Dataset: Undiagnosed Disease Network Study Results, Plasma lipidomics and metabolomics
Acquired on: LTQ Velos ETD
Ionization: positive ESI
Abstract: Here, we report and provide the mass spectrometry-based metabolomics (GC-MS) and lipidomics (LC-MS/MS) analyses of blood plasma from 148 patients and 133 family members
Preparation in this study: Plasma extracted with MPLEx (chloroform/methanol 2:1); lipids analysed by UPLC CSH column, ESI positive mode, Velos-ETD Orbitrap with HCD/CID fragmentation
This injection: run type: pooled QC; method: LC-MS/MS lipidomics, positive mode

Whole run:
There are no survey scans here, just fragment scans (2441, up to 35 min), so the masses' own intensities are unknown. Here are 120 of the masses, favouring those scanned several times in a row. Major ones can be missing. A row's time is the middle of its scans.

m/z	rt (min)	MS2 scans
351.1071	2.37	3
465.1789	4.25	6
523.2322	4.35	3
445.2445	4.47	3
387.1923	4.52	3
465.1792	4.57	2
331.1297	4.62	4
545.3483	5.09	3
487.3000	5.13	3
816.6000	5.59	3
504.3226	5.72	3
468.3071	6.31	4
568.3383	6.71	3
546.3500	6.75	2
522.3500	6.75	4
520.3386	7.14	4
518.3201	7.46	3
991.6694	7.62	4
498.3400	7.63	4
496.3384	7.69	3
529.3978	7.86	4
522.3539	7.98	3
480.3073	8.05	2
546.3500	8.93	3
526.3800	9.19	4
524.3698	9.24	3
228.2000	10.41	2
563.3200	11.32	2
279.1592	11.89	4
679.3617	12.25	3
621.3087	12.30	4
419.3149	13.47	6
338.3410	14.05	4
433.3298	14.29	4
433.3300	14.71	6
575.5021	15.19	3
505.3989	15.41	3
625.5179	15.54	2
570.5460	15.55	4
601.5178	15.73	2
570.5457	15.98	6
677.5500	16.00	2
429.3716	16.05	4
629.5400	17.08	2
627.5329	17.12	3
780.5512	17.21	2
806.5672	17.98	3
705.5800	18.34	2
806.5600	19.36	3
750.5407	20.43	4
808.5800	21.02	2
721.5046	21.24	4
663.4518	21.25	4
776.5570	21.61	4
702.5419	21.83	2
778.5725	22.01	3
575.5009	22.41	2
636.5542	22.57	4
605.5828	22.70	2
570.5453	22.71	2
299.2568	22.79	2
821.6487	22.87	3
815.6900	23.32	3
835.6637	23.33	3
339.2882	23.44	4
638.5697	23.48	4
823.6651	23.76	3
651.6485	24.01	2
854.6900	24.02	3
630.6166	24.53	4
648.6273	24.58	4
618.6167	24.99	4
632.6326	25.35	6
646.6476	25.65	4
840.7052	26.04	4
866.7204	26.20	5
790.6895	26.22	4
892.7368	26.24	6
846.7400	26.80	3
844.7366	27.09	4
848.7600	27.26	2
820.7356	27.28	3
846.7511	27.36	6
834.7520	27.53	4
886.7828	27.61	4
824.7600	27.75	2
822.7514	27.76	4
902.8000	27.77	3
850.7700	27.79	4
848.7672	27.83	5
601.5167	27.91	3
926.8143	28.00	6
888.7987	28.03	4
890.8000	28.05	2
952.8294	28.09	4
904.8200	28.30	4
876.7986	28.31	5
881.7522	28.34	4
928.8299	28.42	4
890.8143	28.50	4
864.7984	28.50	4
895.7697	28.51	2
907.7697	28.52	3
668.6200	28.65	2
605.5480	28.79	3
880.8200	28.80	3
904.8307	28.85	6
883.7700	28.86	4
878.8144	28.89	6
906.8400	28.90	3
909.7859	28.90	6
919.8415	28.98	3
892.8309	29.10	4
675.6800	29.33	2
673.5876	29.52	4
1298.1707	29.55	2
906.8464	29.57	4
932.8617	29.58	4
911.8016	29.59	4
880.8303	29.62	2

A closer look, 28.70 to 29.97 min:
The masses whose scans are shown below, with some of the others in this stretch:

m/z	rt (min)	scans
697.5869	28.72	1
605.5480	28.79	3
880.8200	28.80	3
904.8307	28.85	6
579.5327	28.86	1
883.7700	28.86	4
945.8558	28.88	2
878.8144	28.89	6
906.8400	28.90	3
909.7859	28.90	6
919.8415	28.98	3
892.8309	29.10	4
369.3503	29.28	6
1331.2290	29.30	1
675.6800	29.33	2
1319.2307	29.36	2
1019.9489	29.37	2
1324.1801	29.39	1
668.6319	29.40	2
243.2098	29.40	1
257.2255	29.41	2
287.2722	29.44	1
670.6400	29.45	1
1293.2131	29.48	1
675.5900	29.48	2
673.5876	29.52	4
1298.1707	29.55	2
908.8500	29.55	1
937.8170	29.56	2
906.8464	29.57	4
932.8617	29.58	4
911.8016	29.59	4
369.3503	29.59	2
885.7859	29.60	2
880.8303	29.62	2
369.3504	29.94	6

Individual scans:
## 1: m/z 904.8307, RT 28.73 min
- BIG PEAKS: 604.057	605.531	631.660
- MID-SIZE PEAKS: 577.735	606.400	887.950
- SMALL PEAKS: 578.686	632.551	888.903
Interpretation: Best ion formula, uncertain: C57H110NO6+. Much of the strong signal is not assigned to this ion.

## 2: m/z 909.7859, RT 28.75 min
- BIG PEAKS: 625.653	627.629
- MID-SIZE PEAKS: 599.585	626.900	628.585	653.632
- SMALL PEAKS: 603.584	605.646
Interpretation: Composition C57H106NaO6+; not identified further. This scan alone may not settle the call.

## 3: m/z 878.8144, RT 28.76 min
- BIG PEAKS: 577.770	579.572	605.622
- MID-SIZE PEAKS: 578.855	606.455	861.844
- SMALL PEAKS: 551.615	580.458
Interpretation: Best ion formula, uncertain: C55H108NO6+.
Fragment ions: 605.622 = C41H81O2+ | 579.572 = C38H75O3+

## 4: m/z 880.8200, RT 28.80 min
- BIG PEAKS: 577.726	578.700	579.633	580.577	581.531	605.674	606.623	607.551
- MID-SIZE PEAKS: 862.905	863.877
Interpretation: Best ion formula, uncertain: C55H108NO6+. The selected precursor is its M+2 isotope peak.

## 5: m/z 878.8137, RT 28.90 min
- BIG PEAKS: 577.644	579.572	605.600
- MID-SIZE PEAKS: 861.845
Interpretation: Best ion formula, uncertain: C55H108NO6+. This scan alone may not settle the call.

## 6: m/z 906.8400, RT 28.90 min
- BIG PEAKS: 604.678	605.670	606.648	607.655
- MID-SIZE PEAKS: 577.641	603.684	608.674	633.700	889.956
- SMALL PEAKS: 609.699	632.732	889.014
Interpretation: Best ion formula, uncertain: C57H110NO6+. The selected precursor is its M+2 isotope peak.

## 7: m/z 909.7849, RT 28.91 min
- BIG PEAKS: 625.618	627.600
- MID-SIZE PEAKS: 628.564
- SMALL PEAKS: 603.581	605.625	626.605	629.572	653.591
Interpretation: Composition C57H106NaO6+; not identified further. This scan alone may not settle the call.

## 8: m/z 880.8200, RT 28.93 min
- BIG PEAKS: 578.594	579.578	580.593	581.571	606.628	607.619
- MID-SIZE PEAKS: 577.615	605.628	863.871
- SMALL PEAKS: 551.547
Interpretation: Best ion formula, uncertain: C55H108NO6+. The selected precursor is its M+2 isotope peak.

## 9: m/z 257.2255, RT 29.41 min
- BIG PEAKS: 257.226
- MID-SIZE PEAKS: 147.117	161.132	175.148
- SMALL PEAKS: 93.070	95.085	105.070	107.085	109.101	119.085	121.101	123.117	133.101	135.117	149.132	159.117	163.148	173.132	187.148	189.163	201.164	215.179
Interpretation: Composition C19H29+; not identified further.
Fragment ions: 257.226 = C19H29+ (precursor) | 215.179 = C16H23+ loss of C3H6 | 201.164 = C15H21+ loss of C4H8 | 189.163 = C14H21+ loss of C5H8 | 187.148 = C14H19+ loss of C5H10 | 175.148 = C13H19+ loss of C6H10 | 173.132 = C13H17+ loss of C6H12 | 163.148 = C12H19+ loss of C7H10 | 161.132 = C12H17+ loss of C7H12 | 159.117 = C12H15+ loss of C7H14 | 149.132 = C11H17+ loss of C8H12 | 147.117 = C11H15+ loss of C8H14 | 135.117 = C10H15+ loss of C9H14 | 133.101 = C10H13+ loss of C9H16 | 123.117 = C9H15+ loss of C10H14 | 121.101 = C9H13+ loss of C10H16 | 119.085 = C9H11+ loss of C10H18 | 109.101 = C8H13+ loss of C11H16 | 107.085 = C8H11+ loss of C11H18 | 105.070 = C8H9+ loss of C11H20 | 95.085 = C7H11+ loss of C12H18 | 93.070 = C7H9+ loss of C12H20

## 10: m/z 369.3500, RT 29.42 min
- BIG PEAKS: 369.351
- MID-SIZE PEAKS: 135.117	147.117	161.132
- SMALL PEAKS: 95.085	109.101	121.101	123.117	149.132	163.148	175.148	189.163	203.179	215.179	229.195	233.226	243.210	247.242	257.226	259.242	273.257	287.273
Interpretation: Composition C27H45+; not identified further.
Fragment ions: 369.351 = C27H45+ (precursor) | 287.273 = C21H35+ loss of C6H10 | 273.257 = C20H33+ loss of C7H12 | 259.242 = C19H31+ loss of C8H14 | 257.226 = C19H29+ loss of C8H16 | 247.242 = C18H31+ loss of C9H14 | 243.210 = C18H27+ loss of C9H18 | 233.226 = C17H29+ loss of C10H16 | 229.195 = C17H25+ loss of C10H20 | 215.179 = C16H23+ loss of C11H22 | 203.179 = C15H23+ loss of C12H22 | 189.163 = C14H21+ loss of C13H24 | 175.148 = C13H19+ loss of C14H26 | 163.148 = C12H19+ | 161.132 = C12H17+ | 149.132 = C11H17+ | 147.117 = C11H15+ | 135.117 = C10H15+ | 123.117 = C9H15+ | 121.101 = C9H13+ | 109.101 = C8H13+ | 95.085 = C7H11+

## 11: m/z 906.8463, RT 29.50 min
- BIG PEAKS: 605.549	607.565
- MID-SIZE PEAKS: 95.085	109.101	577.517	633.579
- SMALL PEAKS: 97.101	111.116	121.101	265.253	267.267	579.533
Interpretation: Lipid: TG 54:1 (C57H108O6, [M+NH4]+). Sum composition; the individual chains are not resolved.
Fragment ions: 633.579 = C41H77O4+ | 607.565 = C39H75O4+ | 605.549 = C39H73O4+ | 579.533 = C37H71O4+ | 577.517 = C37H69O4+ | 267.267 = C18H35O+ | 265.253 = C18H33O+ | 121.101 = C9H13+ | 111.116 = C8H15+ | 109.101 = C8H13+ | 97.101 = C7H13+ | 95.085 = C7H11+

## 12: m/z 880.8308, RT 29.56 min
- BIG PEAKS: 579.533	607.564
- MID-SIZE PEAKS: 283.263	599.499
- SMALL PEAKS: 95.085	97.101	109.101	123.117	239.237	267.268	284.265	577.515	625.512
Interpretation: Level 3: TG 52:0 | C55H106O6 | [M+NH4]+.
Fragment ions: 607.564 = C39H75O4+ | 579.533 = C37H71O4+ | 283.263 = C18H35O2+ | 267.268 = C18H35O+ | 239.237 = C16H31O+ | 123.117 = C9H15+ | 109.101 = C8H13+ | 97.101 = C7H13+ | 95.085 = C7H11+

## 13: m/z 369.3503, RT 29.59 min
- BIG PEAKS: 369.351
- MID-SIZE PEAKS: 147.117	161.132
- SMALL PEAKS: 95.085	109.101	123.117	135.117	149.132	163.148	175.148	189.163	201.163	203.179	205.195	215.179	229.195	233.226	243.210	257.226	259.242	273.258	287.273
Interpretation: Composition C27H45+; not identified further. Likely class: Steroids and steroid derivatives.
Fragment ions: 369.351 = C27H45+ (precursor) | 287.273 = C21H35+ loss of C6H10 | 273.258 = C20H33+ loss of C7H12 | 259.242 = C19H31+ loss of C8H14 | 257.226 = C19H29+ loss of C8H16 | 243.210 = C18H27+ loss of C9H18 | 233.226 = C17H29+ loss of C10H16 | 229.195 = C17H25+ loss of C10H20 | 215.179 = C16H23+ loss of C11H22 | 205.195 = C15H25+ loss of C12H20 | 203.179 = C15H23+ loss of C12H22 | 201.163 = C15H21+ loss of C12H24 | 189.163 = C14H21+ loss of C13H24 | 175.148 = C13H19+ loss of C14H26 | 163.148 = C12H19+ | 161.132 = C12H17+ | 149.132 = C11H17+ | 147.117 = C11H15+ | 135.117 = C10H15+ | 123.117 = C9H15+ | 109.101 = C8H13+ | 95.085 = C7H11+

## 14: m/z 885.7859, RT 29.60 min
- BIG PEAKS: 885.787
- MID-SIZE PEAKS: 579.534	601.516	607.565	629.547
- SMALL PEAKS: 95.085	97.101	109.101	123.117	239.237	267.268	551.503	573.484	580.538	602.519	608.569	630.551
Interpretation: Comes out with scan 12, and together they fit one molecule, C55H106O6, as [M+NH4]+ there and [M+Na]+ here. The ion is then C55H106NaO6+.
Fragment ions: 885.787 = C55H106NaO6+ (precursor) | 629.547 = C39H74NaO4+ | 601.516 = C37H70NaO4+ | 573.484 = C35H66NaO4+ | 551.503 = C35H67O4+ | 267.268 = C18H35O+ | 239.237 = C16H31O+ | 123.117 = C9H15+ | 109.101 = C8H13+ | 97.101 = C7H13+ | 95.085 = C7H11+

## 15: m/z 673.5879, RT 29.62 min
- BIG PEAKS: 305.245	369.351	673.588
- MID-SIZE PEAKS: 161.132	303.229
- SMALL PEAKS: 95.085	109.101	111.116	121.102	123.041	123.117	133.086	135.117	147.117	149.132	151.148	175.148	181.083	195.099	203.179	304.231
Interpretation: Ion C45H78NaO2+, likely [M+Na]+ of C45H78O2; structure open. Likely class: Steroids and steroid derivatives.
Fragment ions: 673.588 = C45H78NaO2+ (precursor) | 369.351 = C27H45+ | 305.245 = C18H34NaO2+ | 303.229 = C18H32NaO2+ | 203.179 = C15H23+ | 175.148 = C13H19+ | 161.132 = C12H17+ | 151.148 = C11H19+ | 149.132 = C11H17+ | 147.117 = C11H15+ | 135.117 = C10H15+ | 123.117 = C9H15+ | 123.041 = C5H8NaO2+ | 121.102 = C9H13+ | 111.116 = C8H15+ | 109.101 = C8H13+ | 95.085 = C7H11+

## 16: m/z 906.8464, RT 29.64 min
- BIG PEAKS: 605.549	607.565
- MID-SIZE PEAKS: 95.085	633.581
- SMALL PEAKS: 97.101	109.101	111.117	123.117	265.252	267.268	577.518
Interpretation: Lipid: TG 54:1 (C57H108O6, [M+NH4]+). Sum composition; the individual chains are not resolved.
Fragment ions: 633.581 = C41H77O4+ | 607.565 = C39H75O4+ | 605.549 = C39H73O4+ | 577.518 = C37H69O4+ | 267.268 = C18H35O+ | 265.252 = C18H33O+ | 123.117 = C9H15+ | 111.117 = C8H15+ | 109.101 = C8H13+ | 97.101 = C7H13+ | 95.085 = C7H11+

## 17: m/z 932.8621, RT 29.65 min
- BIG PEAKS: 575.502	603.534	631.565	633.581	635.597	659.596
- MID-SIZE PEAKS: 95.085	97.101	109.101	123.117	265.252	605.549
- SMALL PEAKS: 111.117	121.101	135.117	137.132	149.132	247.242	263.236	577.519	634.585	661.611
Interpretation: Level 3: TG 56:2 | C59H110O6 | [M+NH4]+. Only the total of carbons and double bonds is known.
Fragment ions: 661.611 = C43H81O4+ | 659.596 = C43H79O4+ | 635.597 = C41H79O4+ | 633.581 = C41H77O4+ | 631.565 = C41H75O4+ | 605.549 = C39H73O4+ | 603.534 = C39H71O4+ | 577.519 = C37H69O4+ | 575.502 = C37H67O4+ | 265.252 = C18H33O+ | 263.236 = C18H31O+ | 247.242 = C18H31+ | 149.132 = C11H17+ | 137.132 = C10H17+ | 135.117 = C10H15+ | 123.117 = C9H15+ | 121.101 = C9H13+ | 111.117 = C8H15+ | 109.101 = C8H13+ | 97.101 = C7H13+ | 95.085 = C7H11+

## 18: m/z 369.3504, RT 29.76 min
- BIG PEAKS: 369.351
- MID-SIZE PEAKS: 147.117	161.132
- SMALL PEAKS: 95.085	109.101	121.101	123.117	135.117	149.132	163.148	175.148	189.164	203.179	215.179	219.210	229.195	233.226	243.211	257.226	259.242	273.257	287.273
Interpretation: Composition C27H45+; not identified further.
Fragment ions: 369.351 = C27H45+ (precursor) | 287.273 = C21H35+ loss of C6H10 | 273.257 = C20H33+ loss of C7H12 | 259.242 = C19H31+ loss of C8H14 | 257.226 = C19H29+ loss of C8H16 | 243.211 = C18H27+ loss of C9H18 | 233.226 = C17H29+ loss of C10H16 | 229.195 = C17H25+ loss of C10H20 | 219.210 = C16H27+ loss of C11H18 | 215.179 = C16H23+ loss of C11H22 | 203.179 = C15H23+ loss of C12H22 | 189.164 = C14H21+ loss of C13H24 | 175.148 = C13H19+ loss of C14H26 | 163.148 = C12H19+ | 161.132 = C12H17+ | 149.132 = C11H17+ | 147.117 = C11H15+ | 135.117 = C10H15+ | 123.117 = C9H15+ | 121.101 = C9H13+ | 109.101 = C8H13+ | 95.085 = C7H11+

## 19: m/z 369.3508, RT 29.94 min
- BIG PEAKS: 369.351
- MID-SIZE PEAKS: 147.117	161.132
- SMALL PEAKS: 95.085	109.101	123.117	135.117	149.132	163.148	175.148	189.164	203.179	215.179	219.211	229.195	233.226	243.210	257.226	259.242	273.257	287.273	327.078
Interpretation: Composition C27H45+; not identified further.
Fragment ions: 369.351 = C27H45+ (precursor) | 287.273 = C21H35+ loss of C6H10 | 273.257 = C20H33+ loss of C7H12 | 259.242 = C19H31+ loss of C8H14 | 257.226 = C19H29+ loss of C8H16 | 243.210 = C18H27+ loss of C9H18 | 233.226 = C17H29+ loss of C10H16 | 229.195 = C17H25+ loss of C10H20 | 219.211 = C16H27+ loss of C11H18 | 215.179 = C16H23+ loss of C11H22 | 203.179 = C15H23+ loss of C12H22 | 189.164 = C14H21+ loss of C13H24 | 175.148 = C13H19+ loss of C14H26 | 163.148 = C12H19+ | 161.132 = C12H17+ | 149.132 = C11H17+ | 147.117 = C11H15+ | 135.117 = C10H15+ | 123.117 = C9H15+ | 109.101 = C8H13+ | 95.085 = C7H11+

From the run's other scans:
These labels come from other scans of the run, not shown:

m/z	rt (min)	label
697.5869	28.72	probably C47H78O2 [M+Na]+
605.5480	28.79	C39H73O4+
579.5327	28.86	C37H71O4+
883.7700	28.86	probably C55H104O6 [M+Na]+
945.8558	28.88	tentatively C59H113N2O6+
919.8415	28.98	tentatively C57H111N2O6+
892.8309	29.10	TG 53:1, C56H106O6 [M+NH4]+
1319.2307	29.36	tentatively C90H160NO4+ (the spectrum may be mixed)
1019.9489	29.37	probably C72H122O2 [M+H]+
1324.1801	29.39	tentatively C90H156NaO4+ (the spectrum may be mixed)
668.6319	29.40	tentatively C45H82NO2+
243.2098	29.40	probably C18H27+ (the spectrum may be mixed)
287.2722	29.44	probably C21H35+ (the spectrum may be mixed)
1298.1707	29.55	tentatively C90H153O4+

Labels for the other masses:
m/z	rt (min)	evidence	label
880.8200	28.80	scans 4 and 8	perhaps an isotope peak of C55H108NO6+
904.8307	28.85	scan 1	tentatively C57H110NO6+ (the spectrum may be mixed)
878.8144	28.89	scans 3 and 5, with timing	probably [M+NH4]+ of the molecule that gives 883.7700 (C55H104O6)
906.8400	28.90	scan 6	perhaps an isotope peak of C57H110NO6+
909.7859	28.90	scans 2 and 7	probably C57H106NaO6+
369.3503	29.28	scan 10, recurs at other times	C27H45+ (perhaps background, or a peak's tail)
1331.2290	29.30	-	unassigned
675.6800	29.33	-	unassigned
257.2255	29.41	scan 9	C19H29+
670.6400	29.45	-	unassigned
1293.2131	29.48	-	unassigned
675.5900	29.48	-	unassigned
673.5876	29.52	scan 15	probably C45H78O2 [M+Na]+
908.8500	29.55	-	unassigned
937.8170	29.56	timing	probably [M+Na]+ of the molecule that gives 932.8617 (TG 56:2)
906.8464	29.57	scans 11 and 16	TG 54:1, C57H108O6 [M+NH4]+
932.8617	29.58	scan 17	TG 56:2, C59H110O6 [M+NH4]+
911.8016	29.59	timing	probably [M+Na]+ of the molecule that gives 906.8464 (TG 54:1)
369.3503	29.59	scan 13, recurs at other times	C27H45+ (perhaps background, or a peak's tail)
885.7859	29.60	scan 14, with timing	probably [M+Na]+ of the molecule that gives 880.8303 (TG 52:0)
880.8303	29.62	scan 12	TG 52:0, C55H106O6 [M+NH4]+
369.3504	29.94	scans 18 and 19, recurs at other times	C27H45+ (perhaps background, or a peak's tail)

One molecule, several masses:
- At 28.86 min, 2 masses probably come from one molecule, C55H104O6: 883.7700 [M+Na]+ and 878.8144 [M+NH4]+.
- At 29.57 min, 2 masses probably come from one molecule, TG 54:1 (C57H108O6): 906.8464 [M+NH4]+ and 911.8016 [M+Na]+.
- At 29.58 min, 2 masses probably come from one molecule, TG 56:2 (C59H110O6): 932.8617 [M+NH4]+ and 937.8170 [M+Na]+.
- At 29.62 min, 2 masses probably come from one molecule, TG 52:0 (C55H106O6): 880.8303 [M+NH4]+ and 885.7859 [M+Na]+.